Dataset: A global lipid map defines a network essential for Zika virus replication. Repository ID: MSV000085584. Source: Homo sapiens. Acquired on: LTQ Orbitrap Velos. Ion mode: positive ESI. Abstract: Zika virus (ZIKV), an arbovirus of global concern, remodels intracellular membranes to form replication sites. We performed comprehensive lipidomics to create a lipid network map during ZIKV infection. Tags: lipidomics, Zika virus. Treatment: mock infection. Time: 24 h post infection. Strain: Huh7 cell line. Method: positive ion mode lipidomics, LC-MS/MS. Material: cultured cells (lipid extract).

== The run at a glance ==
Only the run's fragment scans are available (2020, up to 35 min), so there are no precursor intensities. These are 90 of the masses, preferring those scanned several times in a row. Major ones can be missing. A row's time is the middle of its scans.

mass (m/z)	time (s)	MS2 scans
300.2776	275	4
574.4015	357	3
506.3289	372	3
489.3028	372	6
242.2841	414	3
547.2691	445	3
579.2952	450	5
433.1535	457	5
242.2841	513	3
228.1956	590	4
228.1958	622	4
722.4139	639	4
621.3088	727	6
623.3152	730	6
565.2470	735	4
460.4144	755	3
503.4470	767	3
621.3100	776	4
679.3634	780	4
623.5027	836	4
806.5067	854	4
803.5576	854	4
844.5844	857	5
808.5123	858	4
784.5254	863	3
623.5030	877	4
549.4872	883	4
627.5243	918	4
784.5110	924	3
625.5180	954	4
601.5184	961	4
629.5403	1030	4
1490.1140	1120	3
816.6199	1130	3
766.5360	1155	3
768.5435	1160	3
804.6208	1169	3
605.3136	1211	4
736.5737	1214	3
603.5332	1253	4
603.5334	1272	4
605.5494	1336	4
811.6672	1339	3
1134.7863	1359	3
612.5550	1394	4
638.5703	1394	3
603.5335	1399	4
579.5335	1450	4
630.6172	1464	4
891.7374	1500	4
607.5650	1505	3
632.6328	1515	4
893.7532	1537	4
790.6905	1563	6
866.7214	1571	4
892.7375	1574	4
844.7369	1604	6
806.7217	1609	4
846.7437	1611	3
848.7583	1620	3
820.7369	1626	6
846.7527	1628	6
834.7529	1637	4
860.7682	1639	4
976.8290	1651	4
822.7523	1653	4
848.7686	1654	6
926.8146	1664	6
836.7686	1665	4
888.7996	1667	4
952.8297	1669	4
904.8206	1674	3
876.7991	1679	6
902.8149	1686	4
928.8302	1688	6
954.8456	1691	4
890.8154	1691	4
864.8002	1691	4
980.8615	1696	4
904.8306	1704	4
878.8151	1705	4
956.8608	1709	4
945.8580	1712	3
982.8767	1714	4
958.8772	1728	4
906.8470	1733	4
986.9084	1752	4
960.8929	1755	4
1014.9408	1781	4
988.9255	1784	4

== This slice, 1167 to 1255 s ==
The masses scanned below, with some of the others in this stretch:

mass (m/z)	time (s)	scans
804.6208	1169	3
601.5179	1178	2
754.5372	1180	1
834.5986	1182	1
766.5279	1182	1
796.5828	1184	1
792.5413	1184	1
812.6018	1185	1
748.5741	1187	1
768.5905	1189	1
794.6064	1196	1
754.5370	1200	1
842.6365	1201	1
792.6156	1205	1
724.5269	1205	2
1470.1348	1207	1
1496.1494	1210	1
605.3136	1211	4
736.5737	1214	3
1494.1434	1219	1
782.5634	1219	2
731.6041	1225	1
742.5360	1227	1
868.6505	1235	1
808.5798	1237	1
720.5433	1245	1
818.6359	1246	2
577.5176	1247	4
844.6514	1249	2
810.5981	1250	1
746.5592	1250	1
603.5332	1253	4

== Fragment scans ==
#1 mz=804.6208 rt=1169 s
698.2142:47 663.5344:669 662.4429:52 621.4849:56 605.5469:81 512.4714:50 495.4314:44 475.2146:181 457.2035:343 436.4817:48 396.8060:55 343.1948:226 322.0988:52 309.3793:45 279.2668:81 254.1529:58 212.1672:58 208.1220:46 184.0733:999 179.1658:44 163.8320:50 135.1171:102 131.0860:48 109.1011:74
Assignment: Fragments with one fitting formula: 135.1171 C10H15+, 109.1011 C8H13+.

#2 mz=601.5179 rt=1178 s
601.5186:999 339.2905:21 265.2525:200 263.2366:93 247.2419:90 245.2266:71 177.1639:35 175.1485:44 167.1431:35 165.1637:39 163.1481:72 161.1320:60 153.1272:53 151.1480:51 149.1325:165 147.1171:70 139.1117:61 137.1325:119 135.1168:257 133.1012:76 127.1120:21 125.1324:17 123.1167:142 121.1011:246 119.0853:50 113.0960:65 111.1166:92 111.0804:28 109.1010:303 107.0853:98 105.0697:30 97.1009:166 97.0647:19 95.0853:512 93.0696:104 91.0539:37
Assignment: Ion C39H69O4+, likely [M+H-H2O]+ of C39H70O5; structure open.
Peak formulas, by exact mass: 601.5186: C39H69O4+ precursor; 339.2905: C21H39O3+; 265.2525: C18H33O+; 263.2366: C18H31O+; 247.2419: C18H31+; 245.2266: C18H29+; 177.1639: C13H21+; 175.1485: C13H19+; 167.1431: C11H19O+; 165.1637: C12H21+; 163.1481: C12H19+; 161.1320: C12H17+; 153.1272: C10H17O+; 151.1480: C11H19+; 149.1325: C11H17+; 147.1171: C11H15+; 139.1117: C9H15O+; 137.1325: C10H17+; 135.1168: C10H15+; 133.1012: C10H13+; 127.1120: C8H15O+; 123.1167: C9H15+; 121.1011: C9H13+; 119.0853: C9H11+; 113.0960: C7H13O+; 111.1166: C8H15+; 111.0804: C7H11O+; 109.1010: C8H13+; 107.0853: C8H11+; 105.0697: C8H9+; 97.1009: C7H13+; 95.0853: C7H11+; 93.0696: C7H9+; 91.0539: C7H7+

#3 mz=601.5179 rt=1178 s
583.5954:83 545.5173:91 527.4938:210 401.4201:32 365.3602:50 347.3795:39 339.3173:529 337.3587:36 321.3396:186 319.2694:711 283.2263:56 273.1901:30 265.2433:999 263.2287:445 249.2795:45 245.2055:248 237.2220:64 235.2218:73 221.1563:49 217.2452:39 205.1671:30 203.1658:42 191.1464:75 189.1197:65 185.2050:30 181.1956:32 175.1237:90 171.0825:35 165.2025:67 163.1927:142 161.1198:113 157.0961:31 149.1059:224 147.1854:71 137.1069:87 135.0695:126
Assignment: Ion formula probably C39H69O4+. This scan alone may not settle the call. Some main peaks are unassigned, so the spectrum may be mixed.

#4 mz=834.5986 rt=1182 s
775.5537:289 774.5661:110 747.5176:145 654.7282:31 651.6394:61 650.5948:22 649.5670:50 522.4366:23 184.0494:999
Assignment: Ion C48H85NO8P+, likely [M+H]+ of C48H84NO8P; structure open. Class: Glycerophospholipids. This scan alone may not settle the call.
Peak formulas, by exact mass: 775.5537: C45H78NO7P+•; 747.5176: C43H74NO7P+•; 649.5670: C41H78O3P+

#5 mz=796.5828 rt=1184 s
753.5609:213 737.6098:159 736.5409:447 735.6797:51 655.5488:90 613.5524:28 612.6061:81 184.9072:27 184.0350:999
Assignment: Ion formula probably C45H83NO8P+.

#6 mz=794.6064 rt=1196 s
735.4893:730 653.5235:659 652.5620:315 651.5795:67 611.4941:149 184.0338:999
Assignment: Ion formula probably C46H85NO7P+. This scan alone may not settle the call. Some main peaks are unassigned, so the spectrum may be mixed.

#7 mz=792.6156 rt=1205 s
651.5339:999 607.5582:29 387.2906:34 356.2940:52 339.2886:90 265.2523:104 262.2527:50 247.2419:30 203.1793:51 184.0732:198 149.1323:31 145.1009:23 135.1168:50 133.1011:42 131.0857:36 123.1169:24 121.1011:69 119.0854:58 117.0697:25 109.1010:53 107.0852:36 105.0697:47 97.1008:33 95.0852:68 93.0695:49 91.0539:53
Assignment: Fragments with one fitting formula: 135.1168 C10H15+, 121.1011 C9H13+, 119.0854 C9H11+, 109.1010 C8H13+, 95.0852 C7H11+, 91.0539 C7H7+.

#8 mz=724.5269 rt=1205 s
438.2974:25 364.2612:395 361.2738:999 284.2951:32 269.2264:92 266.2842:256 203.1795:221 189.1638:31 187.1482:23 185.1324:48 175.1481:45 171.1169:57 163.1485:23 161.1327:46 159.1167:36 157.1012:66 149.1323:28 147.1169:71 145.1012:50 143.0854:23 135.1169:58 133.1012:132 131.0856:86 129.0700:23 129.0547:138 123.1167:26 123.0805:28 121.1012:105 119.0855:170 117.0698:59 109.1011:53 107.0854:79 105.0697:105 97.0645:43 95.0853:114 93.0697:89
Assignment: The ion is C41H75NO7P+. Class: Glycerophospholipids.
Peak formulas, by exact mass: 364.2612: C18H39NO4P+; 361.2738: C23H37O3+; 269.2264: C20H29+; 266.2842: C18H36N+; 203.1795: C15H23+; 185.1324: C14H17+; 175.1481: C13H19+; 171.1169: C13H15+; 161.1327: C12H17+; 157.1012: C12H13+; 147.1169: C11H15+; 145.1012: C11H13+; 135.1169: C10H15+; 133.1012: C10H13+; 131.0856: C10H11+; 129.0547: C6H9O3+; 121.1012: C9H13+; 119.0855: C9H11+; 117.0698: C9H9+; 109.1011: C8H13+; 107.0854: C8H11+; 105.0697: C8H9+; 97.0645: C6H9O+; 95.0853: C7H11+; 93.0697: C7H9+

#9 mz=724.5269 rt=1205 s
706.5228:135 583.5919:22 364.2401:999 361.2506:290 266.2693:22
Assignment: The ion is C41H75NO7P+. Class: Glycerophospholipids. This scan alone may not settle the call.
Peak formulas, by exact mass: 361.2506: C19H38O4P+

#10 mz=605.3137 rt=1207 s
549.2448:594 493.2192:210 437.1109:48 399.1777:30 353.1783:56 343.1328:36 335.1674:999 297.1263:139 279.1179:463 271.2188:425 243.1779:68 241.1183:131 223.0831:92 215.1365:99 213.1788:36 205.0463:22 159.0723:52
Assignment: Likely Bis (2,4-di-tert-butylphenyl) pentaerythritol diphosphite, CC(C)(C)c1ccc(OP2OCC3(CO2)COP(Oc2ccc(C(C)(C)C)cc2C(C)(C)C)OC3)c(C(C)(C)C)c1 (C33H50O6P2, [M+H]+). Class: Benzene and substituted derivatives. This scan alone may not settle the call.
Peak formulas, by exact mass: 297.1263: C22H17O+
Structure candidates for C33H50O6P2 [M+H]+, most likely first: Bis (2,4-di-tert-butylphenyl) pentaerythritol diphosphite, CC(C)(C)c1ccc(OP2OCC3(CO2)COP(Oc2ccc(C(C)(C)C)cc2C(C)(C)C)OC3)c(C(C)(C)C)c1 (0.73); other (0.27)

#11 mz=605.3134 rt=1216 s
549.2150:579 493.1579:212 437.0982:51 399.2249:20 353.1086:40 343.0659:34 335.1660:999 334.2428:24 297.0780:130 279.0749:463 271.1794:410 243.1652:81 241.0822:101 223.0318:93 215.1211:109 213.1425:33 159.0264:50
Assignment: The ion is C33H51O6P2+. This scan alone may not settle the call.

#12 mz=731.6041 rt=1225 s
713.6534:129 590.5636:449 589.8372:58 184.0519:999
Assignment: Ion formula probably C41H84N2O6P+.
Peak formulas, by exact mass: 590.5636: C35H77NO3P+

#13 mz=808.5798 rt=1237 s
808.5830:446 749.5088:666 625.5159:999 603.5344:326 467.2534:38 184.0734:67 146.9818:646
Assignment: Ion formula probably C44H84NNaO8P+. Class: Glycerophospholipids.
Peak formulas, by exact mass: 808.5830: C44H84NNaO8P+ precursor; 749.5088: C41H75NaO8P+ (C3H9N lost); 146.9818: C2H5NaO4P+

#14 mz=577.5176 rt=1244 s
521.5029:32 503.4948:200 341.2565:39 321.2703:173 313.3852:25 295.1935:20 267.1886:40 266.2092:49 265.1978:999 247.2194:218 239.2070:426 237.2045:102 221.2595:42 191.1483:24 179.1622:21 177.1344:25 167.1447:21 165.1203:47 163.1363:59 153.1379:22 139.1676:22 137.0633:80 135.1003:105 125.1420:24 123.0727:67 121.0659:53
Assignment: The ion is C37H69O4+. This scan alone may not settle the call.

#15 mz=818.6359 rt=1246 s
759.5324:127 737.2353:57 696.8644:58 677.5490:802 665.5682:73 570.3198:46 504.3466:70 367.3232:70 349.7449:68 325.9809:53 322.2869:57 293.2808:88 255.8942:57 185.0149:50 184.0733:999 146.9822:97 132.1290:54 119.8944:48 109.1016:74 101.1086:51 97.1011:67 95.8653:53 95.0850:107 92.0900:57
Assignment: Fragments with one fitting formula: 109.1016 C8H13+, 97.1011 C7H13+, 95.0850 C7H11+.

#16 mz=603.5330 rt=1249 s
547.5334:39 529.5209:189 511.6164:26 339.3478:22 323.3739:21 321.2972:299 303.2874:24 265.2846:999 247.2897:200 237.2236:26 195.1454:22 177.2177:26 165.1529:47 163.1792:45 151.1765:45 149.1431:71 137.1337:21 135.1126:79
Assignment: Ion formula probably C39H71O4+. Some main peaks are unassigned, so the spectrum may be mixed.

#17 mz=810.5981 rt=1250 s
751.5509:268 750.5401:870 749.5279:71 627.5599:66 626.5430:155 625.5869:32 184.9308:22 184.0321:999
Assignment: Ion formula probably C46H85NO8P+.
Peak formulas, by exact mass: 751.5509: C43H78NO7P+•; 750.5401: C43H77NO7P+ (C3H8O lost)

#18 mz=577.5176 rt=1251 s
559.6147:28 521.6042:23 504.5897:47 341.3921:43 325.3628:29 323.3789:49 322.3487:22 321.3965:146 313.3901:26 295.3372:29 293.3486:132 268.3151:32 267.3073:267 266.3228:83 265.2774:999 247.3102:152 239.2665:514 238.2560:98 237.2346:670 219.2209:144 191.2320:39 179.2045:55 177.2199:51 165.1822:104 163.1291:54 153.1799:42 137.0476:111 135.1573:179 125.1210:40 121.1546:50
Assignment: The ion is C37H69O4+. This scan alone may not settle the call.

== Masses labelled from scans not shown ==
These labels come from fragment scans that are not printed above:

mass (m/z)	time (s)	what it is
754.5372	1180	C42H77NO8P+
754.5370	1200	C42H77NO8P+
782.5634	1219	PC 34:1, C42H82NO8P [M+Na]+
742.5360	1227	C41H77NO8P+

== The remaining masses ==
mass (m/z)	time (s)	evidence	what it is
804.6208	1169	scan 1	unknown
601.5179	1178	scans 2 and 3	probably C39H70O5 [M+H-H2O]+
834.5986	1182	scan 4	probably C48H84NO8P [M+H]+
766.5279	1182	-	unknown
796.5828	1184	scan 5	tentatively C45H83NO8P+
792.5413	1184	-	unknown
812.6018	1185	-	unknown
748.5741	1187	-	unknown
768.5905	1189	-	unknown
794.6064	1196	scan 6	tentatively C46H85NO7P+ (the spectrum may be mixed)
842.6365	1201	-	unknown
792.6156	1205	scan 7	unknown
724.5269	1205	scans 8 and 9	C41H75NO7P+
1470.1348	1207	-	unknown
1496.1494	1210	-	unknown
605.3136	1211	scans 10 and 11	likely Bis (2,4-di-tert-butylphenyl) pentaerythritol diphosphite, C33H50O6P2 [M+H]+, usually a lab contaminant
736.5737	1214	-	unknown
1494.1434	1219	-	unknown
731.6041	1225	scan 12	tentatively C41H84N2O6P+
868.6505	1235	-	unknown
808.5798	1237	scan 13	tentatively C44H84NNaO8P+
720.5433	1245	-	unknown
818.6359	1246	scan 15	unknown
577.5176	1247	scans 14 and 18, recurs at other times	probably C37H69O4+ (perhaps background, or a peak's tail)
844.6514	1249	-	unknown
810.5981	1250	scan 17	tentatively C46H85NO8P+
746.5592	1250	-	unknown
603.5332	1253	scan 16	tentatively C39H71O4+ (the spectrum may be mixed)